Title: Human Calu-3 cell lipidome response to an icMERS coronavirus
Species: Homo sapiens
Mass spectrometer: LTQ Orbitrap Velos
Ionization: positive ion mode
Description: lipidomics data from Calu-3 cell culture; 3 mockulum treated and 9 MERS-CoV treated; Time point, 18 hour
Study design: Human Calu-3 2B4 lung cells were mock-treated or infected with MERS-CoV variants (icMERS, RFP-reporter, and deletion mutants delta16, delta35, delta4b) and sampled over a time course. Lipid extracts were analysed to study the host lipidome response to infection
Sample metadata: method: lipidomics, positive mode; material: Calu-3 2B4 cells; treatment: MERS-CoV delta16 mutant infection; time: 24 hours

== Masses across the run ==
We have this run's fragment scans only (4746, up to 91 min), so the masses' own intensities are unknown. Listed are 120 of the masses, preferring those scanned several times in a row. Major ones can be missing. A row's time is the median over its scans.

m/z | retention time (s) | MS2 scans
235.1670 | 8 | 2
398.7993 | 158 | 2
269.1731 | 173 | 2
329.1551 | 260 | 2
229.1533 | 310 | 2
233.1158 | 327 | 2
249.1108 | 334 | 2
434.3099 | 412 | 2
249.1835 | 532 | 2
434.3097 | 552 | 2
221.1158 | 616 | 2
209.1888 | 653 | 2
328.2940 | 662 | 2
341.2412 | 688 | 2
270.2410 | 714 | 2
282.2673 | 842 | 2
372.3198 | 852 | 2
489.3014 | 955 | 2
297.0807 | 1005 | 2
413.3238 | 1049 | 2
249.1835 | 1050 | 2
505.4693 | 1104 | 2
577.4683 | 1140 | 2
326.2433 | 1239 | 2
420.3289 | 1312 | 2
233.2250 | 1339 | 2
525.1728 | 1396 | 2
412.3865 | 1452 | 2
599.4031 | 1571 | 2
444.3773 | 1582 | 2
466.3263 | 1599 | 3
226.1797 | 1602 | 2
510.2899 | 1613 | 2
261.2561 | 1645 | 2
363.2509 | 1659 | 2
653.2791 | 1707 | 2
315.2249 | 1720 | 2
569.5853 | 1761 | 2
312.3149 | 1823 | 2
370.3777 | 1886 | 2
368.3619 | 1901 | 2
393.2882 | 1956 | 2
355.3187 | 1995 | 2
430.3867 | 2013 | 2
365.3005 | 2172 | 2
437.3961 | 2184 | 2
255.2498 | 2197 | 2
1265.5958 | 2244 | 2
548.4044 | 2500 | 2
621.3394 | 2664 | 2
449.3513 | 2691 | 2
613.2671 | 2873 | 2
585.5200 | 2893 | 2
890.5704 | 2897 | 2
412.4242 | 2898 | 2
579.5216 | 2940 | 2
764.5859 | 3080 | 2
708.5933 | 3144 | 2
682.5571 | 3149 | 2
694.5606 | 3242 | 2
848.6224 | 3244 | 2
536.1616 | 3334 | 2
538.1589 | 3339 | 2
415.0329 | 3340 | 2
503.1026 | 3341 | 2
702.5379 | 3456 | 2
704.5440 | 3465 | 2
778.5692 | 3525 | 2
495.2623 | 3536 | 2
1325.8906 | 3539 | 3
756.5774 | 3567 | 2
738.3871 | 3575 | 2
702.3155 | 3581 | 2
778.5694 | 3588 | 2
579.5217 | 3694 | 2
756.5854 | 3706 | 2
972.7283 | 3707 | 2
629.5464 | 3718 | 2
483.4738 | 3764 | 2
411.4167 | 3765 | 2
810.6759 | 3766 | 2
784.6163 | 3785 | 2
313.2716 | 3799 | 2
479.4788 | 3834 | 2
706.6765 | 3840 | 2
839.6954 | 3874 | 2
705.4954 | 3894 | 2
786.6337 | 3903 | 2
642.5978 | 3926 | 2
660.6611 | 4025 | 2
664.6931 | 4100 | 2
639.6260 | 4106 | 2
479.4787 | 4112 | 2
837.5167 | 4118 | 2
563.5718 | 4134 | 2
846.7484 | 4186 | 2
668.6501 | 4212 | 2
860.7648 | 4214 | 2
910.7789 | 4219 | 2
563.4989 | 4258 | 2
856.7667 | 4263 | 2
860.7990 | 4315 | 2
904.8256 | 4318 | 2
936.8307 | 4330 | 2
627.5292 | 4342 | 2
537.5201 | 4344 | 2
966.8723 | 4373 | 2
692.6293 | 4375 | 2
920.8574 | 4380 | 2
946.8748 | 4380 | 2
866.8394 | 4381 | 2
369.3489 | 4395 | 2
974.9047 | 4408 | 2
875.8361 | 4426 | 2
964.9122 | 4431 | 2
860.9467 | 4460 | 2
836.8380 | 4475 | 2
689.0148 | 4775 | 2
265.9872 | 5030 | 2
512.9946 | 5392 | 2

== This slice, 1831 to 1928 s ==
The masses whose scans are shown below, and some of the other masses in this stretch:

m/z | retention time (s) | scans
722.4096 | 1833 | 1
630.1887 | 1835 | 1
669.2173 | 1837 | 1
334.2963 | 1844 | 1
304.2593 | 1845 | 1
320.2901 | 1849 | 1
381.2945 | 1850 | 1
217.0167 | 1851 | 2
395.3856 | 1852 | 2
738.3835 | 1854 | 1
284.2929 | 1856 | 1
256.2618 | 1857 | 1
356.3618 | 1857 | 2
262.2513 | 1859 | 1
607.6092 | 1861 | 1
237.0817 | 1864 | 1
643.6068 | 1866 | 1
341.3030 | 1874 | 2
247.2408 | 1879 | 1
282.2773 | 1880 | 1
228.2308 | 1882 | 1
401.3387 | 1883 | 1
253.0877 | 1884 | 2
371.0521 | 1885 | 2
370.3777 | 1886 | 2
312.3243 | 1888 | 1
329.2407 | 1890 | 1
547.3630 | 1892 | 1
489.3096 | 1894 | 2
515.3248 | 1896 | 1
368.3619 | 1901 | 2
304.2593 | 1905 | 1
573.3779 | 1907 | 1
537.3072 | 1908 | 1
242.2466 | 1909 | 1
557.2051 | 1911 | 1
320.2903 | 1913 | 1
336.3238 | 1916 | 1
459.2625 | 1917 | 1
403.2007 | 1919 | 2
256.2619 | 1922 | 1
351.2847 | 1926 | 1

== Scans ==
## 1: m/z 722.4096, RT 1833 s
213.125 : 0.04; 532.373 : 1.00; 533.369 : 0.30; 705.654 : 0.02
[M+Na]+ of C42H57N3O6; best candidate, uncertain: Antioxidant TH-1790, Cc1cc(C(C)(C)C)c(O)c(C)c1Cn1c(=O)n(Cc2c(C)cc(C(C)(C)C)c(O)c2C)c(=O)n(Cc2c(C)cc(C(C)(C)C)c(O)c2C)c1=O. A better scan would help confirm this. (p = 0.52).
Chance of each structure for C42H57N3O6 [M+Na]+: Antioxidant TH-1790, Cc1cc(C(C)(C)C)c(O)c(C)c1Cn1c(=O)n(Cc2c(C)cc(C(C)(C)C)c(O)c2C)c(=O)n(Cc2c(C)cc(C(C)(C)C)c(O)c2C)c1=O: 0.52; CCc1cc(Cn2c(=O)n(Cc3cc(CC)c(O)c(C(C)(C)C)c3)c(=O)n(Cc3cc(CC)c(O)c(C(C)(C)C)c3)c2=O)cc(C(C)(C)C)c1O: 0.03; CC(C)c1cc(Cn2c(=O)n(Cc3cc(C(C)C)c(O)c(C(C)C)c3)c(=O)n(Cc3cc(C(C)C)c(O)c(C(C)C)c3)c2=O)cc(C(C)C)c1O: 0.03; not listed: 0.42
Assigned peaks: 533.369 = C32H50N2NaO3+ (loss of C10H7NO3)

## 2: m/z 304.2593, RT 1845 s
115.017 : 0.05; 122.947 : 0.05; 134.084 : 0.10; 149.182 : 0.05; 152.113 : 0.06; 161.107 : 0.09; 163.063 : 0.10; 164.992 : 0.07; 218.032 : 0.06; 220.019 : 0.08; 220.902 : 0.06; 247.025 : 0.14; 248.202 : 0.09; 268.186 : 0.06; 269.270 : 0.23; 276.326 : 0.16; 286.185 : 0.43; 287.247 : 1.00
Composition C18H35NNaO+; not identified further. Another ion of the same compound would help confirm this. Much of the strong signal is not assigned to this ion.

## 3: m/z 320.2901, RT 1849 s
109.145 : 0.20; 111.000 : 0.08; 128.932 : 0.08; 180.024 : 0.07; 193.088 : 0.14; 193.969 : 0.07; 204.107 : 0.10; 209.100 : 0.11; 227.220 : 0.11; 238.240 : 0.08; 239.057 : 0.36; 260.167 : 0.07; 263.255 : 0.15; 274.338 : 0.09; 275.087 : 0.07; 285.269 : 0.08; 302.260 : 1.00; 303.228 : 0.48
Composition C19H39NNaO+; not identified further. Another ion of the same compound would help confirm this.

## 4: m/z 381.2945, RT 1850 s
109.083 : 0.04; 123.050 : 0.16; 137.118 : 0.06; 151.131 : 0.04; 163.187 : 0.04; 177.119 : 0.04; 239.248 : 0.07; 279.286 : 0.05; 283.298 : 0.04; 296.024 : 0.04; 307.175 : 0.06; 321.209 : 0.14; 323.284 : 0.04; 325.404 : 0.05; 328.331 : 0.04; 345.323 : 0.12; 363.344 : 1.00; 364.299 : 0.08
Tentative composition C21H42NaO4+. Another ion of the same compound would help confirm this.

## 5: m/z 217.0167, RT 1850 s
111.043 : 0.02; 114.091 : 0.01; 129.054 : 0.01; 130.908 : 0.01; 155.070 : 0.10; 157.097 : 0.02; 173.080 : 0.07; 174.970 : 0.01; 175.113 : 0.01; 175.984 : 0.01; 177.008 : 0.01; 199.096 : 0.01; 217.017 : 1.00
Fragments with one fitting formula: 129.054 C6H9O3+. Formula: undetermined. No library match.

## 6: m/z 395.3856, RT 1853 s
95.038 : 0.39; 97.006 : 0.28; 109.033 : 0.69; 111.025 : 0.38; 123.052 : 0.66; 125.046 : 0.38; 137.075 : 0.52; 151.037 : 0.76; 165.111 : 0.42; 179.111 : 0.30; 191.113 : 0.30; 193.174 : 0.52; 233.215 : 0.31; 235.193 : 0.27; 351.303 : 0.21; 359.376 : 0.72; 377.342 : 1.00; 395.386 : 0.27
Composition C26H51O2+; not identified further. A better scan would help confirm this. Much of the strong signal is not assigned to this ion.

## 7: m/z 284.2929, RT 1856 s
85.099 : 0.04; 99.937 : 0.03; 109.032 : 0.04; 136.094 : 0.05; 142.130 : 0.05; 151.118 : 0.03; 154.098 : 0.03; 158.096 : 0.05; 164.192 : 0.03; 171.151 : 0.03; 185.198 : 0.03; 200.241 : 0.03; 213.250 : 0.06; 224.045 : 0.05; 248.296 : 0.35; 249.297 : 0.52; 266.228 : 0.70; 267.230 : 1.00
Tentative composition C18H38NO+.

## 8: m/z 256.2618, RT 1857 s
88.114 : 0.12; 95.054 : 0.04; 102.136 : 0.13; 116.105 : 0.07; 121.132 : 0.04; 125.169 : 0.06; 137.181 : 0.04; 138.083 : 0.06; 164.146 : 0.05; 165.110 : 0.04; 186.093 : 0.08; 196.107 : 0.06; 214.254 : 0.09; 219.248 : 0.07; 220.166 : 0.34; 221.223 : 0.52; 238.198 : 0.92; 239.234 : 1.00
Tentative composition C16H34NO+.

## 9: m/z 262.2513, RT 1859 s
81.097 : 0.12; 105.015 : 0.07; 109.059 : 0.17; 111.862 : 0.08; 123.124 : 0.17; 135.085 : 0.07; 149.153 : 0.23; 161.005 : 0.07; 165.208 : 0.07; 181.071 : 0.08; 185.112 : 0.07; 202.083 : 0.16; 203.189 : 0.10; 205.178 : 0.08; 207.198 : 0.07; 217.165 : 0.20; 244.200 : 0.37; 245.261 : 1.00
Tentative composition C18H32N+. Another ion of the same compound would help confirm this. Much of the strong signal is not assigned to this ion.

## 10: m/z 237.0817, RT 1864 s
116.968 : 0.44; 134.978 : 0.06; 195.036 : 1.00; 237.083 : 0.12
Likely inorganic or metal-containing ion. (p = 0.93)

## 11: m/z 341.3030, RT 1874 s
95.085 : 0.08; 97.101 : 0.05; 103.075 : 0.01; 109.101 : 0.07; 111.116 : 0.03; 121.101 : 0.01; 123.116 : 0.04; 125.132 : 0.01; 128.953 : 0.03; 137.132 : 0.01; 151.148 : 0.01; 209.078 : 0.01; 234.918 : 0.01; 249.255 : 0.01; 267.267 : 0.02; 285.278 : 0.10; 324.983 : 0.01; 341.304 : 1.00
Likely the lipid MG 18:0 (C21H42O4, [M+H-H2O]+). (p = 0.82).
Assigned peaks: 95.085 = C7H11+; 97.101 = C7H13+; 103.075 = C5H11O2+; 109.101 = C8H13+; 111.116 = C8H15+; 121.101 = C9H13+; 123.116 = C9H15+; 125.132 = C9H17+; 137.132 = C10H17+; 151.148 = C11H19+ (loss of C10H22O3); 267.267 = C18H35O+ (loss of C3H6O2); 285.278 = C18H37O2+ (loss of C3H4O); 341.304 = precursor

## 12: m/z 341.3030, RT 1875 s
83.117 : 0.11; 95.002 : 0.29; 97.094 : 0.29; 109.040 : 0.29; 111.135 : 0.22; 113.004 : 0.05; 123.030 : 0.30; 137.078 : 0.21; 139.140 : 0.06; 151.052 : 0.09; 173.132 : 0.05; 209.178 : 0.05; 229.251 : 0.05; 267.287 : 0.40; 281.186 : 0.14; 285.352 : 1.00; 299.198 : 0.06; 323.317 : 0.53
Composition C21H41O3+; not identified further. A better scan would help confirm this. Much of the strong signal is not assigned to this ion.

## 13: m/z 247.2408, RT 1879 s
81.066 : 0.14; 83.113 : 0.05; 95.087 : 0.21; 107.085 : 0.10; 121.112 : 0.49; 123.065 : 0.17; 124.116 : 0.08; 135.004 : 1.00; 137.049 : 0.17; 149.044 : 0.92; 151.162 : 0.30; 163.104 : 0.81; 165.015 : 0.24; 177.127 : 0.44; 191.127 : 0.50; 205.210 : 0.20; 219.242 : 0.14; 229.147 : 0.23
Tentative composition C18H31+. A better scan would help confirm this. Much of the strong signal is not assigned to this ion.

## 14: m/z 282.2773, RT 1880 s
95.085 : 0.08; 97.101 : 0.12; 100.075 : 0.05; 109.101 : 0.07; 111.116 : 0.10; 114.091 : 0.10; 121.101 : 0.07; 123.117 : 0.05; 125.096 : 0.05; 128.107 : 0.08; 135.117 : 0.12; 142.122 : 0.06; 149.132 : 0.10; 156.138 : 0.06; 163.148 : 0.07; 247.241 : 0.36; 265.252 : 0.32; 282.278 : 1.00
Tentatively the lipid FA 18:1 amide (C18H35NO, [M+H]+). (p = 0.61).
Assigned peaks: 95.085 = C7H11+ (loss of C11H25NO); 97.101 = C7H13+ (loss of C11H23NO); 100.075 = C5H10NO+ (loss of C13H26); 109.101 = C8H13+ (loss of C10H23NO); 111.116 = C8H15+ (loss of C10H21NO); 114.091 = C6H12NO+ (loss of C12H24); 121.101 = C9H13+; 123.117 = C9H15+ (loss of C9H21NO); 125.096 = C8H13O+ (loss of C10H23N); 128.107 = C7H14NO+ (loss of C11H22); 135.117 = C10H15+; 142.122 = C8H16NO+ (loss of C10H20); 149.132 = C11H17+; 156.138 = C9H18NO+ (loss of C9H18); 247.241 = C18H31+ (loss of H2O + NH3); 265.252 = C18H33O+ (loss of NH3); 282.278 = precursor

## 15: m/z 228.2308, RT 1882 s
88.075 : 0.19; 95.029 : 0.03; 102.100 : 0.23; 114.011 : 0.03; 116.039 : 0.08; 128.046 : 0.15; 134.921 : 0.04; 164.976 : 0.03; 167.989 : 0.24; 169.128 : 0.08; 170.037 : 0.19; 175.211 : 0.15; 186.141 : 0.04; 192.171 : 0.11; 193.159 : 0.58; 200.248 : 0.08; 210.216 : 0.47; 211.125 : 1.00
Tentative composition C14H30NO+. Much of the strong signal is not assigned to this ion.

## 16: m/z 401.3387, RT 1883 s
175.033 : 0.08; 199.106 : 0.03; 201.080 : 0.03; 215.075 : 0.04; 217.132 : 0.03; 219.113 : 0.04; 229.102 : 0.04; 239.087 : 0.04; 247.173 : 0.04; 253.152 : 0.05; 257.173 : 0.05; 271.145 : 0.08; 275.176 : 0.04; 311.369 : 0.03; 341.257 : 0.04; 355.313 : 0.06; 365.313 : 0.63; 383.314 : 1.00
Tentative composition C27H45O2+. A better scan would help confirm this. Much of the strong signal is not assigned to this ion.

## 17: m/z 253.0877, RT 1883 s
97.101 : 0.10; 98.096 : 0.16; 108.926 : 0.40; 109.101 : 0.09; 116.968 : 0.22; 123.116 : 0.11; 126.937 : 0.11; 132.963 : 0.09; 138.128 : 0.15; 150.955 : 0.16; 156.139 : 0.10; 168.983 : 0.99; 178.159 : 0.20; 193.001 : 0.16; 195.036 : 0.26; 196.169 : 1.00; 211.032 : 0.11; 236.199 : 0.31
Fragments with one fitting formula: 123.116 C9H15+, 109.101 C8H13+, 97.101 C7H13+. Formula: undetermined. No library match.

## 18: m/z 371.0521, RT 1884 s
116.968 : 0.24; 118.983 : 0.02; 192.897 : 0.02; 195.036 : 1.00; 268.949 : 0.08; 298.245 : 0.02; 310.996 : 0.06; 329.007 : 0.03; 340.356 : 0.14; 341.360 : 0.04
Likely metal adduct ion. A better scan would help confirm this. (p = 0.76)

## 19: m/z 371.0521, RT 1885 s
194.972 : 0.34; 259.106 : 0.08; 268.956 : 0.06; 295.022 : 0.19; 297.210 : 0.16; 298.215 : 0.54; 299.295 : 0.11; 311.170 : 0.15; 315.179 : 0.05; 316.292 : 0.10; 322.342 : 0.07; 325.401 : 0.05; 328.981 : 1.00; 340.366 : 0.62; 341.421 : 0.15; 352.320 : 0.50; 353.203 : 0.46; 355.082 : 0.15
Likely metal adduct ion. A better scan would help confirm this. (p = 0.76)

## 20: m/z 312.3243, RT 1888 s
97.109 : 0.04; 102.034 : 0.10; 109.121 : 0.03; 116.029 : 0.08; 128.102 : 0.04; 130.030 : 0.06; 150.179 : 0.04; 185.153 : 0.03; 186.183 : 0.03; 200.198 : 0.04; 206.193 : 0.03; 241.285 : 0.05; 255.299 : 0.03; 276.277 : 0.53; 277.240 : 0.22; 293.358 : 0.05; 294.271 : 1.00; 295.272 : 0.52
Tentative composition C20H42NO+. A better scan would help confirm this.

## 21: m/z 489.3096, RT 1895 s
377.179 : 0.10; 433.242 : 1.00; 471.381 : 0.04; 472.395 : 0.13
Composition C29H46O4P+; not identified further. A better scan would help confirm this. Much of the strong signal is not assigned to this ion.

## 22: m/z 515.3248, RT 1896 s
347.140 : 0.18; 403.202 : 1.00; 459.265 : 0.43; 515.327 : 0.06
C31H48O4P+; most likely C31H47O4P as [M+H]+. No structure assigned. (p = 0.85).
Assigned peaks: 347.140 = C19H24O4P+ (loss of C12H24); 403.202 = C23H32O4P+ (loss of C8H16); 459.265 = C27H40O4P+ (loss of C4H8); 515.327 = precursor

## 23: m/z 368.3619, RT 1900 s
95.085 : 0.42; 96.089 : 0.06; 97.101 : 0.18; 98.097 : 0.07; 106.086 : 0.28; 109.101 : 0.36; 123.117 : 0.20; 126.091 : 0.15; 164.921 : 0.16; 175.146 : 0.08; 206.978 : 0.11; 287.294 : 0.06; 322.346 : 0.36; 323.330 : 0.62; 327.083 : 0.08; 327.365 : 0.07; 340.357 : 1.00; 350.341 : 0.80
Fragments with one fitting formula: 126.091 C7H12NO+, 123.117 C9H15+, 109.101 C8H13+, 106.086 C4H12NO2+, 98.097 C6H12N+, 97.101 C7H13+, 95.085 C7H11+. Formula: undetermined. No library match.

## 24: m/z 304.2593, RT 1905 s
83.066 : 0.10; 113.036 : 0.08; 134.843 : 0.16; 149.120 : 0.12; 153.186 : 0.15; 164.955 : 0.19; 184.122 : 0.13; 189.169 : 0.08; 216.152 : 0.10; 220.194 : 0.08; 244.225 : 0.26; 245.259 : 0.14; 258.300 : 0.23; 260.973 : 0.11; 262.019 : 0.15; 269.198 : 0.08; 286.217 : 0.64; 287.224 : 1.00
Composition C18H35NNaO+; not identified further. Another ion of the same compound would help confirm this.

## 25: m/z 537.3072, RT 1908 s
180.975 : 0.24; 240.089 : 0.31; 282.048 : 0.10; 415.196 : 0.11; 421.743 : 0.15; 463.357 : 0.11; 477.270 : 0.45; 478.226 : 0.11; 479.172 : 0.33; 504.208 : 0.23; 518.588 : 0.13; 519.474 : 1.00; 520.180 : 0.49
Tentative composition C31H47NaO4P+. Another ion of the same compound would help confirm this.

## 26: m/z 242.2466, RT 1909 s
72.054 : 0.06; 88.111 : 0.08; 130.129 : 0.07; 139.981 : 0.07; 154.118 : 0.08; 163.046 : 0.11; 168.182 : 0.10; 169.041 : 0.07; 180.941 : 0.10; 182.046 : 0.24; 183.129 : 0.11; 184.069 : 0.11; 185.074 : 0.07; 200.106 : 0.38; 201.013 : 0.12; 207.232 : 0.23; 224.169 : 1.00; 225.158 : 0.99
Tentative composition C15H32NO+. A better scan would help confirm this. Much of the strong signal is not assigned to this ion.

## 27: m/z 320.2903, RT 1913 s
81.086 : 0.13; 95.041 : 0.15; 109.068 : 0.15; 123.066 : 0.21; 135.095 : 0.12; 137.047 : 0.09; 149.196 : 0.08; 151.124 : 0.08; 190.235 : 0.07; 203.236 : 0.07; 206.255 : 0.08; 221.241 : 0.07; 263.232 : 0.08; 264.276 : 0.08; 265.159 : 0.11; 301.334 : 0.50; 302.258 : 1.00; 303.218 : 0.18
Tentatively Tridemorph, CCCCCCCCCCCCCN1CC(C)OC(C)C1 or a related isomer (C19H39NO, [M+Na]+).

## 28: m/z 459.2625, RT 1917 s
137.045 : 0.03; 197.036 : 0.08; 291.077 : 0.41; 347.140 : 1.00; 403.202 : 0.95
Tentative composition C27H40O4P+. (p = 0.54).
Assigned peaks: 197.036 = C9H10O3P+; 291.077 = C15H16O4P+ (loss of C12H24); 347.140 = C19H24O4P+ (loss of C8H16); 403.202 = C23H32O4P+ (loss of C4H8)

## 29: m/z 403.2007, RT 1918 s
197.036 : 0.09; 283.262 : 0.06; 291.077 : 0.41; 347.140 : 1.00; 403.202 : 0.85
Tentative composition C23H32O4P+. (p = 0.60).
Chance of each structure for C23H31O4P [M+H]+: Cc1cc2c(c(C(C)(C)C)c1)OP(=O)(O)Oc1c(cc(C)cc1C(C)(C)C)C2: 0.27; not listed: 0.73
Assigned peaks: 197.036 = C9H10O3P+; 291.077 = C15H16O4P+ (loss of C8H16); 347.140 = C19H24O4P+ (loss of C4H8); 403.202 = precursor

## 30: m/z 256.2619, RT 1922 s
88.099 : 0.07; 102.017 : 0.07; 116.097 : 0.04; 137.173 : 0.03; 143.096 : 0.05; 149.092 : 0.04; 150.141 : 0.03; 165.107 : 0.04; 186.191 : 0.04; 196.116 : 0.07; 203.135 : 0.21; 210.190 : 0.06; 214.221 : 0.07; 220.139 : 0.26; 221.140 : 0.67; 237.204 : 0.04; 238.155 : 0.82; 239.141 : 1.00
Tentative composition C16H34NO+. Much of the strong signal is not assigned to this ion.

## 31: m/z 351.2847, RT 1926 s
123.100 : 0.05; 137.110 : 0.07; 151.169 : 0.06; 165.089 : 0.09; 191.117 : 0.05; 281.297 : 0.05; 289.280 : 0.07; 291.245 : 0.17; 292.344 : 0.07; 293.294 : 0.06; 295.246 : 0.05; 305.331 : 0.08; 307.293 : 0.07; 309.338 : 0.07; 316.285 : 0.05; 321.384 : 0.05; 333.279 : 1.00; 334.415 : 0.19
Tentative composition C20H40NaO3+. Another ion of the same compound would help confirm this.

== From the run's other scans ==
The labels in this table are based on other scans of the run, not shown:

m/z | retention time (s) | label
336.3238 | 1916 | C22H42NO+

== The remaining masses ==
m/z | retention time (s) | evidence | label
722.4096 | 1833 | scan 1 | tentatively Antioxidant TH-1790, C42H57N3O6 [M+Na]+, usually a lab contaminant
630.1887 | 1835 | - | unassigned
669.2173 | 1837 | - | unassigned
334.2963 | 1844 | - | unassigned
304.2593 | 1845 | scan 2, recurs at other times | probably C18H35NNaO+ (the spectrum may be mixed) (perhaps background, or a peak's tail)
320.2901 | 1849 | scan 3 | probably C19H39NNaO+
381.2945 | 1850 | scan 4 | tentatively C21H42NaO4+
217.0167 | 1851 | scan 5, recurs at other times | unassigned (perhaps background, or a peak's tail)
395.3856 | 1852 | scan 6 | probably C26H51O2+ (the spectrum may be mixed)
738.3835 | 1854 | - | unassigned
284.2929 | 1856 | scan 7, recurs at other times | tentatively C18H38NO+ (perhaps background, or a peak's tail)
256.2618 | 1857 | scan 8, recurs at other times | tentatively C16H34NO+ (perhaps background, or a peak's tail)
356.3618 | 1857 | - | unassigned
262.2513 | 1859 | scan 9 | tentatively C18H32N+ (the spectrum may be mixed)
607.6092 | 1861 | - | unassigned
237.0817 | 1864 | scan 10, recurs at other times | probably an inorganic or metal-containing ion (perhaps background, or a peak's tail)
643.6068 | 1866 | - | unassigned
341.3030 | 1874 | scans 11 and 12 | likely MG 18:0, C21H42O4 [M+H-H2O]+
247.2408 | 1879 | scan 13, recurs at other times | tentatively C18H31+ (the spectrum may be mixed) (perhaps background, or a peak's tail)
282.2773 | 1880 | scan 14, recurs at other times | tentatively FA 18:1 amide, C18H35NO [M+H]+, usually a lab contaminant (perhaps background, or a peak's tail)
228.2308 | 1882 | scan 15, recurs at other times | tentatively C14H30NO+ (the spectrum may be mixed) (perhaps background, or a peak's tail)
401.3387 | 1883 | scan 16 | tentatively C27H45O2+ (the spectrum may be mixed)
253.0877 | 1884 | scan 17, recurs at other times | unassigned (perhaps background, or a peak's tail)
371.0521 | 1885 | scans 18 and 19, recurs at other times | probably a metal adduct ion (perhaps background, or a peak's tail)
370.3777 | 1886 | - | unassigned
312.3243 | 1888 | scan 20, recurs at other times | tentatively C20H42NO+ (perhaps background, or a peak's tail)
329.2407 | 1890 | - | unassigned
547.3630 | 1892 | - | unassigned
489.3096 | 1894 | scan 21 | probably C29H46O4P+ (the spectrum may be mixed)
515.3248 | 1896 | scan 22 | probably C31H47O4P [M+H]+
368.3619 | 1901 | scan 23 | unassigned
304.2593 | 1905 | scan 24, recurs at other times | probably C18H35NNaO+ (perhaps background, or a peak's tail)
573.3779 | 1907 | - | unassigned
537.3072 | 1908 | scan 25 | tentatively C31H47NaO4P+
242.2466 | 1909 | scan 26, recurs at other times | tentatively C15H32NO+ (the spectrum may be mixed) (perhaps background, or a peak's tail)
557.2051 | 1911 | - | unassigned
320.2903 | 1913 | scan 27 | tentatively Tridemorph or an isomer, C19H39NO [M+Na]+
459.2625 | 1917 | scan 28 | tentatively C27H40O4P+
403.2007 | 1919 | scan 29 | tentatively C23H32O4P+
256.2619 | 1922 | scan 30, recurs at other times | tentatively C16H34NO+ (the spectrum may be mixed) (perhaps background, or a peak's tail)
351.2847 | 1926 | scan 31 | tentatively C20H40NaO3+